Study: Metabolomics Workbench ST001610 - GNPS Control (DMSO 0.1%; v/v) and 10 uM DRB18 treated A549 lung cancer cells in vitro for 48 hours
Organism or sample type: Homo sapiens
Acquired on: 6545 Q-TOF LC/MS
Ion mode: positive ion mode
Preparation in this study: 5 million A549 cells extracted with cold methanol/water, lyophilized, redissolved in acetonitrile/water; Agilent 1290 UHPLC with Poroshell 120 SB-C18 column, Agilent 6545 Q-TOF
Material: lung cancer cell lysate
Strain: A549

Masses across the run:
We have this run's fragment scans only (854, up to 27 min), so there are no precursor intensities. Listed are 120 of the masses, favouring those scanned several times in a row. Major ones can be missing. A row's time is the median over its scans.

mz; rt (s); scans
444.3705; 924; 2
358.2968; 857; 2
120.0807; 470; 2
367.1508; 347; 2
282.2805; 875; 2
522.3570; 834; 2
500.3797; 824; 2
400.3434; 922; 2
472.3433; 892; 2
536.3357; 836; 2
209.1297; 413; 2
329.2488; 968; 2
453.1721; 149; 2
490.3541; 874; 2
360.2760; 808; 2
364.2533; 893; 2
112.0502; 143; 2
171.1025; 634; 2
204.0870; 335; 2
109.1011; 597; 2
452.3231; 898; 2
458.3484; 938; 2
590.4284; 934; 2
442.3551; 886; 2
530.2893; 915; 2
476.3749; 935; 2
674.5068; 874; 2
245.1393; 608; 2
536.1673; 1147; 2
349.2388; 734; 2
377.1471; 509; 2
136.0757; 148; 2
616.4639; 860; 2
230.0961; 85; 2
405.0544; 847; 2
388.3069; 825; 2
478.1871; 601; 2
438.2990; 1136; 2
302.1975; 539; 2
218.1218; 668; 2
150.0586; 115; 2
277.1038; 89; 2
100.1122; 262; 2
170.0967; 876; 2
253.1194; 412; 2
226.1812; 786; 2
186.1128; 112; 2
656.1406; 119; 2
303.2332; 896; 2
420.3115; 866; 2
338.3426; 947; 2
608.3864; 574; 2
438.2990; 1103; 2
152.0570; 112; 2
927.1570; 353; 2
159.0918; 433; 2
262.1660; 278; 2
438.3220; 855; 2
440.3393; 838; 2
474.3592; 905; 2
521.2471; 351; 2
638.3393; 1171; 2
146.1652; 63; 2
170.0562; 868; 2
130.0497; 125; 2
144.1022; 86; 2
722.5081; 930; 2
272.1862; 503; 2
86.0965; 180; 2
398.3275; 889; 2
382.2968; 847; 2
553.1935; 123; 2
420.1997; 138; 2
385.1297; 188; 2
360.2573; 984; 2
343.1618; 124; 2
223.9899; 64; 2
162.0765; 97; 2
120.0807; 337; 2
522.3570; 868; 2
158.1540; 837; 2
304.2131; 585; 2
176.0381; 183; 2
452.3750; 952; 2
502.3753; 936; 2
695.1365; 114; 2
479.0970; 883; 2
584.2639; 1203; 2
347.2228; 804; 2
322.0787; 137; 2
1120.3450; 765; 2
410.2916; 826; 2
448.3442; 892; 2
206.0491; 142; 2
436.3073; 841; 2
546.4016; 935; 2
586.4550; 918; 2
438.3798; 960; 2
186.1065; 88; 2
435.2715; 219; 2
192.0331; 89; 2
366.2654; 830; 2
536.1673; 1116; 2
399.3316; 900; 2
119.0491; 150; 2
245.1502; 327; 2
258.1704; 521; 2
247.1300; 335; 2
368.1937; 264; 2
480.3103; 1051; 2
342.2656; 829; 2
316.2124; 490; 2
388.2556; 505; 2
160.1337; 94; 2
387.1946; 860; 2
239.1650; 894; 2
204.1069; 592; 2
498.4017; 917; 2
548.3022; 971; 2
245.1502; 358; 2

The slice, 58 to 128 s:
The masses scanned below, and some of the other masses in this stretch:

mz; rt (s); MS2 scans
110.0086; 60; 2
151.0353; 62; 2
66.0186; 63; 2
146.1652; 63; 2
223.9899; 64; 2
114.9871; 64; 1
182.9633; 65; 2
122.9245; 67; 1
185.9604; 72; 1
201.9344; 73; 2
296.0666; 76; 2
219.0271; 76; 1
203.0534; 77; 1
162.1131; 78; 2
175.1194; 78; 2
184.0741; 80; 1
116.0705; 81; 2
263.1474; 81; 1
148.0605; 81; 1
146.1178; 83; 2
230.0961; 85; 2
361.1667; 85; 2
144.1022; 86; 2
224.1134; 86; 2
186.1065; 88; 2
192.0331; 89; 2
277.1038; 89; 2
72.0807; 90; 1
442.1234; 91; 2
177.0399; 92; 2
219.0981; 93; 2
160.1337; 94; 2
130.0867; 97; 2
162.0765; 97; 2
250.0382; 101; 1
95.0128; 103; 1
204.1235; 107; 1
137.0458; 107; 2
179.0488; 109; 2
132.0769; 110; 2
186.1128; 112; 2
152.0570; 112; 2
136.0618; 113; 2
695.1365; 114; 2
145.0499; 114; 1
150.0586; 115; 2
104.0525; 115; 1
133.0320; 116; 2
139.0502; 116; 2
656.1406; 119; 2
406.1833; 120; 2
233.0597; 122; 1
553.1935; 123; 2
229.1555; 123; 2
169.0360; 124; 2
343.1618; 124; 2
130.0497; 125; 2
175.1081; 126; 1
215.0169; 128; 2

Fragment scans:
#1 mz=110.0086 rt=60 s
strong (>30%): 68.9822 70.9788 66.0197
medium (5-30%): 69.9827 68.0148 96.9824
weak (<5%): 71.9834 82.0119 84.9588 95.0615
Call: Reads as inorganic or metal-containing ion. (p = 0.80)

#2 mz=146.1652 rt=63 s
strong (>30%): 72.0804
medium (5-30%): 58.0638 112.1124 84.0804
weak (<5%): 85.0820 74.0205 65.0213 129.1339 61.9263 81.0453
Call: Likely spermidine, NCCCCNCCCN (C7H19N3, [M+H]+). (p = 0.85). Likely class: Organonitrogen compounds. A better scan would help confirm this.
Ranked candidates for C7H19N3 [M+H]+:
  spermidine, NCCCCNCCCN, p=0.85
  not listed, p=0.15
Peaks:
  72.0804 = C4H10N+ (piece *CCCCN)

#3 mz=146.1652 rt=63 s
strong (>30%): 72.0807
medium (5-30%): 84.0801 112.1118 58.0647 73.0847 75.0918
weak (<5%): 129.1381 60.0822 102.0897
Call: C7H19N3, seen as [M+H]+. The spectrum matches spermidine, NCCCCNCCCN (MSI level 2).
Peaks:
  58.0647 = C3H8N+ loss of C4H12N2
  72.0807 = C4H10N+ (piece *CCCCN)
  75.0918 = C3H11N2+ loss of C4H9N
  129.1381 = C7H17N2+ loss of NH3

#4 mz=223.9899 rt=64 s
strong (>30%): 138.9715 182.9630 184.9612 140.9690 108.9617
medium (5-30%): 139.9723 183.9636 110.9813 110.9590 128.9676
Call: Reads as inorganic or metal-containing ion. (p = 0.80)

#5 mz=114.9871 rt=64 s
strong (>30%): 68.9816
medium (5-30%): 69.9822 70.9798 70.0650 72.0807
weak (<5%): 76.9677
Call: Reads as inorganic or metal-containing ion. (p = 0.80)

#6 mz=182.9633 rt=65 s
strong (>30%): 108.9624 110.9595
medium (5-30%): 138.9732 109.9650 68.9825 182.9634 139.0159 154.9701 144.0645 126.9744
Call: Reads as inorganic or metal-containing ion. (p = 0.80)

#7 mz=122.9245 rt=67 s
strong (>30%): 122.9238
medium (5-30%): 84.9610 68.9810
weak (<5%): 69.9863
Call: Reads as inorganic or metal-containing ion. (p = 0.80)

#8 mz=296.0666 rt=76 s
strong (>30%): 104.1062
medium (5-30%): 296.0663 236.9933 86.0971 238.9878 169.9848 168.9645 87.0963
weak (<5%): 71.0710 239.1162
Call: Best structure, with high confidence: Glycero-3-phosphocholine, C[N+](C)(C)CCOP(=O)([O-])OCC(O)CO (C8H20NO6P, [M+K]+). (p = 0.92). Likely class: Glycerophospholipids.
Ranked candidates for C8H20NO6P [M+K]+:
  Glycero-3-phosphocholine, C[N+](C)(C)CCOP(=O)([O-])OCC(O)CO, p=0.92
  not listed, p=0.08
Peaks:
  86.0971 = C5H12N+
  104.1062 = C5H14NO+ choline
  236.9933 = C5H11KO6P+ (piece *CCOP(=O)([O-])OCC(O)CO)
  296.0663 = C8H20KNO6P+ precursor

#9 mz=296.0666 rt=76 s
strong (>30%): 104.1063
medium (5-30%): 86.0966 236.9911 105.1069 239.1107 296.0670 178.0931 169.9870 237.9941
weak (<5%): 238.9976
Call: Losses from the precursor: C3H9N to 236.9911. Fragments with one fitting formula: 86.0966 C5H12N+.

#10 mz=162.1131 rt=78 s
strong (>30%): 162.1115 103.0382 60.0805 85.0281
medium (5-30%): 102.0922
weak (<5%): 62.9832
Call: The ion is C7H16NO3+. (p = 1.00).
Peaks:
  60.0805 = C3H10N+
  85.0281 = C4H5O2+
  102.0922 = C5H12NO+ loss of C2H4O2
  103.0382 = C4H7O3+ loss of C3H9N
  162.1115 = C7H16NO3+ precursor

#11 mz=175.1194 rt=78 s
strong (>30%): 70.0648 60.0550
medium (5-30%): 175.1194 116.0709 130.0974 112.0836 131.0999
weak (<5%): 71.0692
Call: Level 2: Arginine | C6H14N4O2 | [M+H]+ | N=C(N)NCCCC(N)C(=O)O.
Peaks:
  70.0648 = C4H8N+
  116.0709 = C5H10NO2+ (piece *CCCC(N)C(=O)O)
  130.0974 = C5H12N3O+ loss of CH3NO
  175.1194 = C6H15N4O2+ precursor

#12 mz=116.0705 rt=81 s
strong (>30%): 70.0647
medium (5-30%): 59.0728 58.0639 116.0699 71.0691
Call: The ion is C5H10NO2+. May be an in-source fragment. (p = 1.00).
Peaks:
  58.0639 = C3H8N+ loss of C2H2O2
  70.0647 = C4H8N+ loss of CH2O2
  116.0699 = C5H10NO2+ precursor

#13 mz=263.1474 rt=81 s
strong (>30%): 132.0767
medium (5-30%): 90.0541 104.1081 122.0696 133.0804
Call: Likely Creatine, CN(CC(=O)O)C(=N)N (C4H9N3O2, [2M+H]+). (p = 0.71). Likely class: Carboxylic acids and derivatives. Another ion of the same compound would help confirm this.
Peaks:
  90.0541 = C3H8NO2+
  132.0767 = C4H10N3O2+

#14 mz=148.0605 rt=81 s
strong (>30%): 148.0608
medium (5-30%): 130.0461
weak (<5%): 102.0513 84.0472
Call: The ion is C5H10NO4+.

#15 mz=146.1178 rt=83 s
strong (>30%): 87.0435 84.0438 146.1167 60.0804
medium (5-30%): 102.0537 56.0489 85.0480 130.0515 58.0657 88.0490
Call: The ion is C7H16NO2+. (p = 1.00).
Ranked candidates for C7H16NO2 [M]+:
  Acetylcholine, CC(=O)OCC[N+](C)(C)C, p=0.06
  Deoxycarnitine, C[N+](C)(C)CCCC(=O)O, p=0.04
  2-formyloxypropyl(trimethyl)azanium, CC(C[N+](C)(C)C)OC=O, p=0.03
  not listed, p=0.87
Peaks:
  56.0489 = C3H6N+ loss of C4H10O2
  58.0657 = C3H8N+ loss of C4H8O2
  60.0804 = C3H10N+ loss of C4H6O2
  84.0438 = C4H6NO+
  87.0435 = C4H7O2+ loss of C3H9N
  102.0537 = C4H8NO2+ loss of C3H8
  146.1167 = C7H16NO2+ precursor

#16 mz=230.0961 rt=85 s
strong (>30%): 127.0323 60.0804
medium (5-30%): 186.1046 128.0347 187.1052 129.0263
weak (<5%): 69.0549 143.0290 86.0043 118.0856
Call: Level 2: Ergothioneine | C9H16N3O2S | [M]+ | C[N+](C)(C)C(Cc1c[nH]c(=S)[nH]1)C(=O)O. Class: Organic acids and derivatives / Carboxylic acids and derivatives.
Peaks:
  60.0804 = C3H10N+ protonated trimethylamine
  127.0323 = C5H7N2S+
  186.1046 = C8H16N3S+ loss of CO2

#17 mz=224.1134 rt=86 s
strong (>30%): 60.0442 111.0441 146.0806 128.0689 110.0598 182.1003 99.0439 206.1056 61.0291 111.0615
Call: C8H18NO6+; most likely C8H17NO6 as [M+H]+. No structure assigned. (p = 0.91).
Ranked candidates for C8H17NO6 [M+H]+:
  N-(1,3,4,5,6-pentahydroxyhexan-2-yl)acetamide, CC(=O)NC(CO)C(O)C(O)C(O)CO, p=0.40
  N-[(2S,3R,4R,5R)-2,3,4,5,6-pentahydroxyhexyl]acetamide, CC(=O)NCC(O)C(O)C(O)C(O)CO, p=0.24
  N-(1,2,3,5-tetrahydroxy-4-methoxypentyl)acetamide, COC(CO)C(O)C(O)C(O)NC(C)=O, p=0.05
  CC(=O)NC(CO)C(O)C(CO)OCO, p=0.03
  not listed, p=0.28
Peaks:
  60.0442 = C2H6NO+
  61.0291 = C2H5O2+
  99.0439 = C5H7O2+
  110.0598 = C6H8NO+
  111.0441 = C6H7O2+
  146.0806 = C6H12NO3+ loss of C2H6O3

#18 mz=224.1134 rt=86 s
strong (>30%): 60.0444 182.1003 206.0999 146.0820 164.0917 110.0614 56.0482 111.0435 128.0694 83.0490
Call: C8H18NO6+; most likely C8H17NO6 as [M+H]+. No structure assigned.

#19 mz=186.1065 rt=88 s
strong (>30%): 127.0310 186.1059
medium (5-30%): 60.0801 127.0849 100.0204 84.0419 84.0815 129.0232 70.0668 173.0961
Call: The ion is C8H16N3S+. A better scan would help confirm this.

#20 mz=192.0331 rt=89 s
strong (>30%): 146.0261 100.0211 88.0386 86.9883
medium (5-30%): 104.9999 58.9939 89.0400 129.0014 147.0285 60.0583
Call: Tentatively 2-methyl-1,3-thiazolidine-2,4-dicarboxylic acid, CC1(C(=O)O)NC(C(=O)O)CS1 (C6H9NO4S, [M+H]+). (p = 0.58).
Ranked candidates for C6H9NO4S [M+H]+:
  2-methyl-1,3-thiazolidine-2,4-dicarboxylic acid, CC1(C(=O)O)NC(C(=O)O)CS1, p=0.58
  2-(carboxymethyl)-1,3-thiazolidine-4-carboxylic acid, O=C(O)CC1NC(C(=O)O)CS1, p=0.06
  thiomorpholine-3,5-dicarboxylic acid, O=C(O)C1CSCC(C(=O)O)N1, p=0.06
  thiomorpholine-2,5-dicarboxylic acid, O=C(O)C1CSC(C(=O)O)CN1, p=0.05
  2-methyl-1,3-thiazolidine-2,5-dicarboxylic acid, CC1(C(=O)O)NCC(C(=O)O)S1, p=0.04
  not listed, p=0.21
Peaks:
  58.9939 = C2H3S+
  88.0386 = C3H6NO2+
  100.0211 = C4H6NS+ loss of C2H4O4
  104.9999 = C3H5O2S+ loss of C3H5NO2
  146.0261 = C5H8NO2S+ loss of CH2O2

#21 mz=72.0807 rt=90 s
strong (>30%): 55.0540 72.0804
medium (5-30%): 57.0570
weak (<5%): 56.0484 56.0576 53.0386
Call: The ion is C4H10N+. (p = 1.00).
Peaks:
  55.0540 = C4H7+ loss of NH3
  56.0484 = C3H6N+ loss of CH4
  72.0804 = C4H10N+ precursor

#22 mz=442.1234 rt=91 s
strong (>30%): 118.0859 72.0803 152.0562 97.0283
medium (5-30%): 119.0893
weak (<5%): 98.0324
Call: Fragments with one fitting formula: 118.0859 C5H12NO2+, 72.0803 C4H10N+.

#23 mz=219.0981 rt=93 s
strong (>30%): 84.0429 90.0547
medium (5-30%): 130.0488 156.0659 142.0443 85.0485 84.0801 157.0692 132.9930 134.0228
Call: Losses from the precursor: C5H7NO3 to 90.0547. Fragments with one fitting formula: 156.0659 C7H10NO3+, 90.0547 C3H8NO2+, 84.0801 C5H10N+.

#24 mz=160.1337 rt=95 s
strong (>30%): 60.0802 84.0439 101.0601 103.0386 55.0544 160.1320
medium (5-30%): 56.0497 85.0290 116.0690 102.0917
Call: Tentatively (2-hydroxy-4-oxopentyl)-trimethylazanium, CC(=O)CC(O)C[N+](C)(C)C (C8H18NO2, [M]+). (p = 0.54). Likely class: Organonitrogen compounds.
Ranked candidates:
  (2-hydroxy-4-oxopentyl)-trimethylazanium, CC(=O)CC(O)C[N+](C)(C)C as [M]+, p=0.54
  4-aminovaleric acid betaine, CC(CCC(=O)[O-])[N+](C)(C)C as [M+H]+, p=0.04
  not listed, p=0.42
Peaks:
  55.0544 = C4H7+
  56.0497 = C3H6N+
  60.0802 = C3H10N+
  84.0439 = C4H6NO+
  85.0290 = C4H5O2+
  101.0601 = C5H9O2+ loss of C3H9N
  102.0917 = C5H12NO+ loss of C3H6O
  160.1320 = C8H18NO2+ precursor

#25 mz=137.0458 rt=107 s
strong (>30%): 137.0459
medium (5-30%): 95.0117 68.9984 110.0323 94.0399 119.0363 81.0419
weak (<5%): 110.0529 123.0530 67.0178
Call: Tentatively Allopurinol, Oc1ncnc2n[nH]cc12 or a related isomer (C5H4N4O, [M+H]+).

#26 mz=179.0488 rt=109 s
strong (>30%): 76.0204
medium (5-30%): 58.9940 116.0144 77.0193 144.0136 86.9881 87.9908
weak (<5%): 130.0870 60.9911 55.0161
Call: Cys-gly, NC(CS)C(=O)NCC(=O)O or a close isomer (C5H10N2O3S, [M+H]+). (p = 0.93). Likely class: Carboxylic acids and derivatives. A better scan would help confirm this.
Peaks:
  58.9940 = C2H3S+
  76.0204 = C2H6NS+

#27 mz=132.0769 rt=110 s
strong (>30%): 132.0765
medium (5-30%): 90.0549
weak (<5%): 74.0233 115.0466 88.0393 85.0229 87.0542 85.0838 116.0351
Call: C4H10N3O2+; most likely C4H9N3O2 as [M+H]+. No structure assigned. (p = 0.99).
Ranked candidates for C4H9N3O2 [M+H]+:
  Creatine, CN(CC(=O)O)C(=N)N, p=0.48
  not listed, p=0.52
Peaks:
  74.0233 = C2H4NO2+ loss of C2H6N2
  87.0542 = C3H7N2O+ loss of CH3NO
  88.0393 = C3H6NO2+ loss of CH4N2
  90.0549 = C3H8NO2+ loss of CH2N2
  132.0765 = C4H10N3O2+ precursor

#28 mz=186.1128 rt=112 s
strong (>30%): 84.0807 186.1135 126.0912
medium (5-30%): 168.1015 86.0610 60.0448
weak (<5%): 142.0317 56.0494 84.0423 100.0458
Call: C9H16NO3+; most likely C9H15NO3 as [M+H]+. No structure assigned. (p = 0.80).
Peaks:
  60.0448 = C2H6NO+
  84.0807 = C5H10N+
  86.0610 = C4H8NO+
  126.0912 = C7H12NO+ loss of C2H4O2
  168.1015 = C9H14NO2+ loss of H2O
  186.1135 = C9H16NO3+ precursor

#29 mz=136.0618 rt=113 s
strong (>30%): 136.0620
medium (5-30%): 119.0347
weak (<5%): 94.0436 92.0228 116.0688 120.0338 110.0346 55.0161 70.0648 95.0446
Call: The ion is C5H6N5+. (p = 0.98). Likely class: Imidazopyrimidines. A better scan would help confirm this.
Peaks:
  119.0347 = C5H3N4+ loss of NH3
  136.0620 = C5H6N5+ precursor

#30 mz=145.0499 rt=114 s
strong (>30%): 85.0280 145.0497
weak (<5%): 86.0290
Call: The ion is C6H9O4+. (p = 0.93).
Peaks:
  85.0280 = C4H5O2+ loss of C2H4O2
  145.0497 = C6H9O4+ precursor

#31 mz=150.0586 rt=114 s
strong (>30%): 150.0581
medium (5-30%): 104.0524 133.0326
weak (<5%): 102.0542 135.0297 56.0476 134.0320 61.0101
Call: [M+H]+ of Methionine (C5H11NO2S); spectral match. CSCCC(N)C(=O)O. Class: Organic acids and derivatives > Carboxylic acids and derivatives.
Peaks:
  61.0101 = C2H5S+ loss of C3H7NO2
  102.0542 = C4H8NO2+ loss of CH4S
  104.0524 = C4H10NS+ loss of CH2O2
  133.0326 = C5H9O2S+ loss of NH3
  150.0581 = C5H12NO2S+ precursor

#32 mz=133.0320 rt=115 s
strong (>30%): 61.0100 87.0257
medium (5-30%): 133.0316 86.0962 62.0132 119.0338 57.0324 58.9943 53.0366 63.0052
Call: Appears at about the same time as scan 31, and together they fit one molecule, C5H11NO2S, as [M+H]+ there and [M+H-NH3]+ here. From this scan alone: Losses from the precursor: CH2O2 to 87.0257. Fragments with one fitting formula: 57.0324 C3H5O+.

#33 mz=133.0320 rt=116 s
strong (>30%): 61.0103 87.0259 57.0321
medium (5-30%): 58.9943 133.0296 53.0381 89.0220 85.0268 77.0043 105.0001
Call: Elutes with scan 31, and the two masses fit one molecule, C5H11NO2S, as [M+H]+ there and [M+H-NH3]+ here. The ion is then C5H9O2S+.
Ranked candidates for C5H8O2S [M+H]+:
  3-methylsulfanyloxolan-2-one, CSC1CCOC1=O, p=0.42
  not listed, p=0.58
Peaks:
  53.0381 = C4H5+ loss of CH4O2S
  58.9943 = C2H3S+ loss of C3H6O2
  61.0103 = C2H5S+ loss of C3H4O2
  77.0043 = C2H5OS+ loss of C3H4O
  87.0259 = C4H7S+ loss of CH2O2
  105.0001 = C3H5O2S+ loss of C2H4

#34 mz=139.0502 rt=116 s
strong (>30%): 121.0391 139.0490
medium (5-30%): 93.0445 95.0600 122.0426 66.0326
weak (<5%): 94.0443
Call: Putatively Urocanic acid (C6H6N2O2, [M+H]+): O=C(O)C=Cc1c[nH]cn1. Compound class: Organoheterocyclic compounds > Azoles.
Peaks:
  66.0326 = C4H4N+ loss of C2H3NO2
  93.0445 = C5H5N2+ loss of CH2O2
  95.0600 = C5H7N2+ loss of CO2
  121.0391 = C6H5N2O+ loss of H2O
  139.0490 = C6H7N2O2+ precursor

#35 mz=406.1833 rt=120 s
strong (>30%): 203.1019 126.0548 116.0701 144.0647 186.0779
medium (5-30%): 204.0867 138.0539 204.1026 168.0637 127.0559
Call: C16H28N3O9+; most likely C16H27N3O9 as [M+H]+. No structure assigned. (p = 0.94).
Ranked candidates for C16H27N3O9 [M+H]+:
  CC(=O)NC1C(OCC(N)C(=O)N2CCCC2C(=O)O)OC(CO)C(O)C1O (in silico), p=0.21
  not listed, p=0.79
Peaks:
  116.0701 = C5H10NO2+
  126.0548 = C6H8NO2+
  138.0539 = C7H8NO2+
  144.0647 = C6H10NO3+
  186.0779 = C11H10N2O+•
  203.1019 = C8H15N2O4+
  204.0867 = C8H14NO5+

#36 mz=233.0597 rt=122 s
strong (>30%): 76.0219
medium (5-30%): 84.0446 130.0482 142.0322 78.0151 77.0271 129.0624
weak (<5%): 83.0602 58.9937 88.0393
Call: The ion is C8H13N2O4S+. (p = 1.00). Likely class: Carboxylic acids and derivatives.
Peaks:
  76.0219 = C2H6NS+
  83.0602 = C4H7N2+
  84.0446 = C4H6NO+
  88.0393 = C3H6NO2+
  142.0322 = C6H8NOS+ loss of C2H5NO3

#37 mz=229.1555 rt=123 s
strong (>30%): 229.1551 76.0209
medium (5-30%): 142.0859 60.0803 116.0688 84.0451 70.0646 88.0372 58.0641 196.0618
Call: Best ion formula, uncertain: C11H21N2O3+. A better scan would help confirm this.

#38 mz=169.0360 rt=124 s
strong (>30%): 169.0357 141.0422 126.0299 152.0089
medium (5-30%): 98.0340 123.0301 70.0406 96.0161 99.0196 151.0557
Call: The ion is C5H5N4O3+. (p = 0.98). Likely class: Imidazopyrimidines. A better scan would help confirm this.
Peaks:
  98.0340 = C3H4N3O+ loss of C2HNO2
  99.0196 = C3H3N2O2+ loss of C2H2N2O
  123.0301 = C4H3N4O+ loss of CH2O2
  126.0299 = C4H4N3O2+ loss of HNCO
  169.0357 = C5H5N4O3+ precursor

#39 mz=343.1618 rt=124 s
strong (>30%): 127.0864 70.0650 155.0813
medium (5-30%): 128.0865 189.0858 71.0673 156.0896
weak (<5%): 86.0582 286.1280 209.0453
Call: C14H23N4O6+; most likely C14H22N4O6 as [M+H]+. No structure assigned. (p = 0.98). Likely class: Carboxylic acids and derivatives.
Ranked candidates for C14H22N4O6 [M+H]+:
  NCC(=O)N1CCCC1C(=O)N1CC(O)CC1C(=O)NCC(=O)O (in silico), p=0.20
  not listed, p=0.80
Peaks:
  70.0650 = C4H8N+
  127.0864 = C6H11N2O+
  155.0813 = C7H11N2O2+
  189.0858 = C7H13N2O4+
  286.1280 = C13H20NO6+ loss of CH3N3

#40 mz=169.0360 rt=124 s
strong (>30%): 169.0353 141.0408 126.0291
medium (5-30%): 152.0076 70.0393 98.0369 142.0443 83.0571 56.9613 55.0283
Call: [M+H]+ of Uric acid (C5H4N4O3); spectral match. O=c1[nH]c(=O)c2[nH]c(=O)[nH]c2[nH]1.
Peaks:
  55.0283 = C2H3N2+
  126.0291 = C4H4N3O2+ loss of HNCO
  141.0408 = C4H5N4O2+ loss of CO
  169.0353 = C5H5N4O3+ precursor

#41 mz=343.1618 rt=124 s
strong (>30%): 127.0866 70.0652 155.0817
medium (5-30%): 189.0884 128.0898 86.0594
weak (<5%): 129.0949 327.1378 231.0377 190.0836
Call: C14H23N4O6+; most likely C14H22N4O6 as [M+H]+. No structure assigned. (p = 0.98). Likely class: Carboxylic acids and derivatives.
Ranked candidates for C14H22N4O6 [M+H]+:
  NCC(=O)N1CCCC1C(=O)N1CC(O)CC1C(=O)NCC(=O)O (in silico), p=0.20
  not listed, p=0.80
Peaks:
  70.0652 = C4H8N+
  86.0594 = C4H8NO+
  127.0866 = C6H11N2O+
  155.0817 = C7H11N2O2+
  189.0884 = C10H11N3O+•

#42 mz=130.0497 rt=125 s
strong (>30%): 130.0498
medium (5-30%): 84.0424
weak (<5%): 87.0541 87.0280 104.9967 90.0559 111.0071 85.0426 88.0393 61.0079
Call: The ion is C5H8NO3+. May be an in-source fragment.

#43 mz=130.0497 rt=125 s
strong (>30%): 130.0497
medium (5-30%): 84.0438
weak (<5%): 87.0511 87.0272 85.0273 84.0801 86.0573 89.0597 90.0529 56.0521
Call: The ion is C5H8NO3+. May be an in-source fragment. (p = 0.93).
Peaks:
  84.0438 = C4H6NO+ loss of CH2O2
  85.0273 = C4H5O2+ loss of CH3NO
  130.0497 = C5H8NO3+ precursor

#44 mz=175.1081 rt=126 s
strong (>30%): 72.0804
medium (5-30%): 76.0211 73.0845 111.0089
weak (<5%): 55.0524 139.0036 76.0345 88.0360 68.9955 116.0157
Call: C7H15N2O3+; most likely C7H14N2O3 as [M+H]+. No structure assigned. (p = 0.89). Likely class: Carboxylic acids and derivatives. A better scan would help confirm this.
Ranked candidates for C7H14N2O3 [M+H]+:
  Gly-Val, CC(C)C(NC(=O)CN)C(=O)O, p=0.07
  val-gly, CC(C)C(N)C(=O)NCC(=O)O, p=0.05
  not listed, p=0.88
Peaks:
  72.0804 = C4H10N+

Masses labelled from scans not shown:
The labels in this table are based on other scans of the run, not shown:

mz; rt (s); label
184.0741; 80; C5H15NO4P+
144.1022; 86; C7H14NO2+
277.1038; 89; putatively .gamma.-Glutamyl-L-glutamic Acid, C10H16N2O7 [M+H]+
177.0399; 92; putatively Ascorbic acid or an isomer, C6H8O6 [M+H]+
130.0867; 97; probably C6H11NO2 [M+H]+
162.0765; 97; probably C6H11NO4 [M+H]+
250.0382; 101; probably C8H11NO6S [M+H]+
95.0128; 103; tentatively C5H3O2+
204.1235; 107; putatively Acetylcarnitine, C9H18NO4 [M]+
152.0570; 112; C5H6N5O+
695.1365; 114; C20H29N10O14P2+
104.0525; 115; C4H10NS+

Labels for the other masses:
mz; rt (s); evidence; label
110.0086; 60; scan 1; probably an inorganic or metal-containing ion
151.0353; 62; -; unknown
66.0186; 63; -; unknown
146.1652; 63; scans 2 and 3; likely spermidine, C7H19N3 [M+H]+
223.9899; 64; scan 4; probably an inorganic or metal-containing ion
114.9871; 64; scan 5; probably an inorganic or metal-containing ion
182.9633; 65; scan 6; probably an inorganic or metal-containing ion
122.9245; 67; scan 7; probably an inorganic or metal-containing ion
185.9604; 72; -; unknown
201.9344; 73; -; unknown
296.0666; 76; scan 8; Glycero-3-phosphocholine, C8H20NO6P [M+K]+
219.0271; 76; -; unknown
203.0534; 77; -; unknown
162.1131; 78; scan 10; C7H16NO3+
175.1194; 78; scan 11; putatively Arginine, C6H14N4O2 [M+H]+
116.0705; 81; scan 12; C5H10NO2+
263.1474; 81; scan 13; likely Creatine, C4H9N3O2 [2M+H]+
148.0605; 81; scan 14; probably C5H10NO4+
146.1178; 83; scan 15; C7H16NO2+
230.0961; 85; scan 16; putatively Ergothioneine, C9H16N3O2S [M]+
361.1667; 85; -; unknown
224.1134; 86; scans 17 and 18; probably C8H17NO6 [M+H]+
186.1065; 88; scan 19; probably C8H16N3S+
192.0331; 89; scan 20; tentatively 2-methyl-1,3-thiazolidine-2,4-dicarboxylic acid, C6H9NO4S [M+H]+
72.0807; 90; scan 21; C4H10N+
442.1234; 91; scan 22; unknown
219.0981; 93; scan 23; unknown
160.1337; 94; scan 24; tentatively (2-hydroxy-4-oxopentyl)-trimethylazanium, C8H18NO2 [M]+
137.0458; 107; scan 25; tentatively Allopurinol or an isomer, C5H4N4O [M+H]+
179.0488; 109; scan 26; likely Cys-gly or an isomer, C5H10N2O3S [M+H]+
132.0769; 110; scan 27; probably C4H9N3O2 [M+H]+
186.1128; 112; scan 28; probably C9H15NO3 [M+H]+
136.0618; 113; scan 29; probably C5H6N5+
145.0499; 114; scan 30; C6H9O4+
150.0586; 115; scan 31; putatively Methionine, C5H11NO2S [M+H]+
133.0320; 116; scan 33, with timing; probably [M+H-NH3]+ of the molecule that gives 150.0586 (putatively Methionine)
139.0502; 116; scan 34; putatively Urocanic acid, C6H6N2O2 [M+H]+
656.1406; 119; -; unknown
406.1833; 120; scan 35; probably C16H27N3O9 [M+H]+
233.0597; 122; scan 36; C8H13N2O4S+
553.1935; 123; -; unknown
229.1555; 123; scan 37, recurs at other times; tentatively C11H21N2O3+ (perhaps background, or a peak's tail)
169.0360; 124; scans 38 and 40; putatively Uric acid, C5H4N4O3 [M+H]+
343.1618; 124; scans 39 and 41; probably C14H22N4O6 [M+H]+
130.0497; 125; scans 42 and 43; probably C5H8NO3+
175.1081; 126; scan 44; probably C7H14N2O3 [M+H]+
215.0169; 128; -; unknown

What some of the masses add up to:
- At 115 s, 2 masses probably come from one molecule, putatively Methionine (C5H11NO2S): 150.0586 [M+H]+ and 133.0320 [M+H-NH3]+.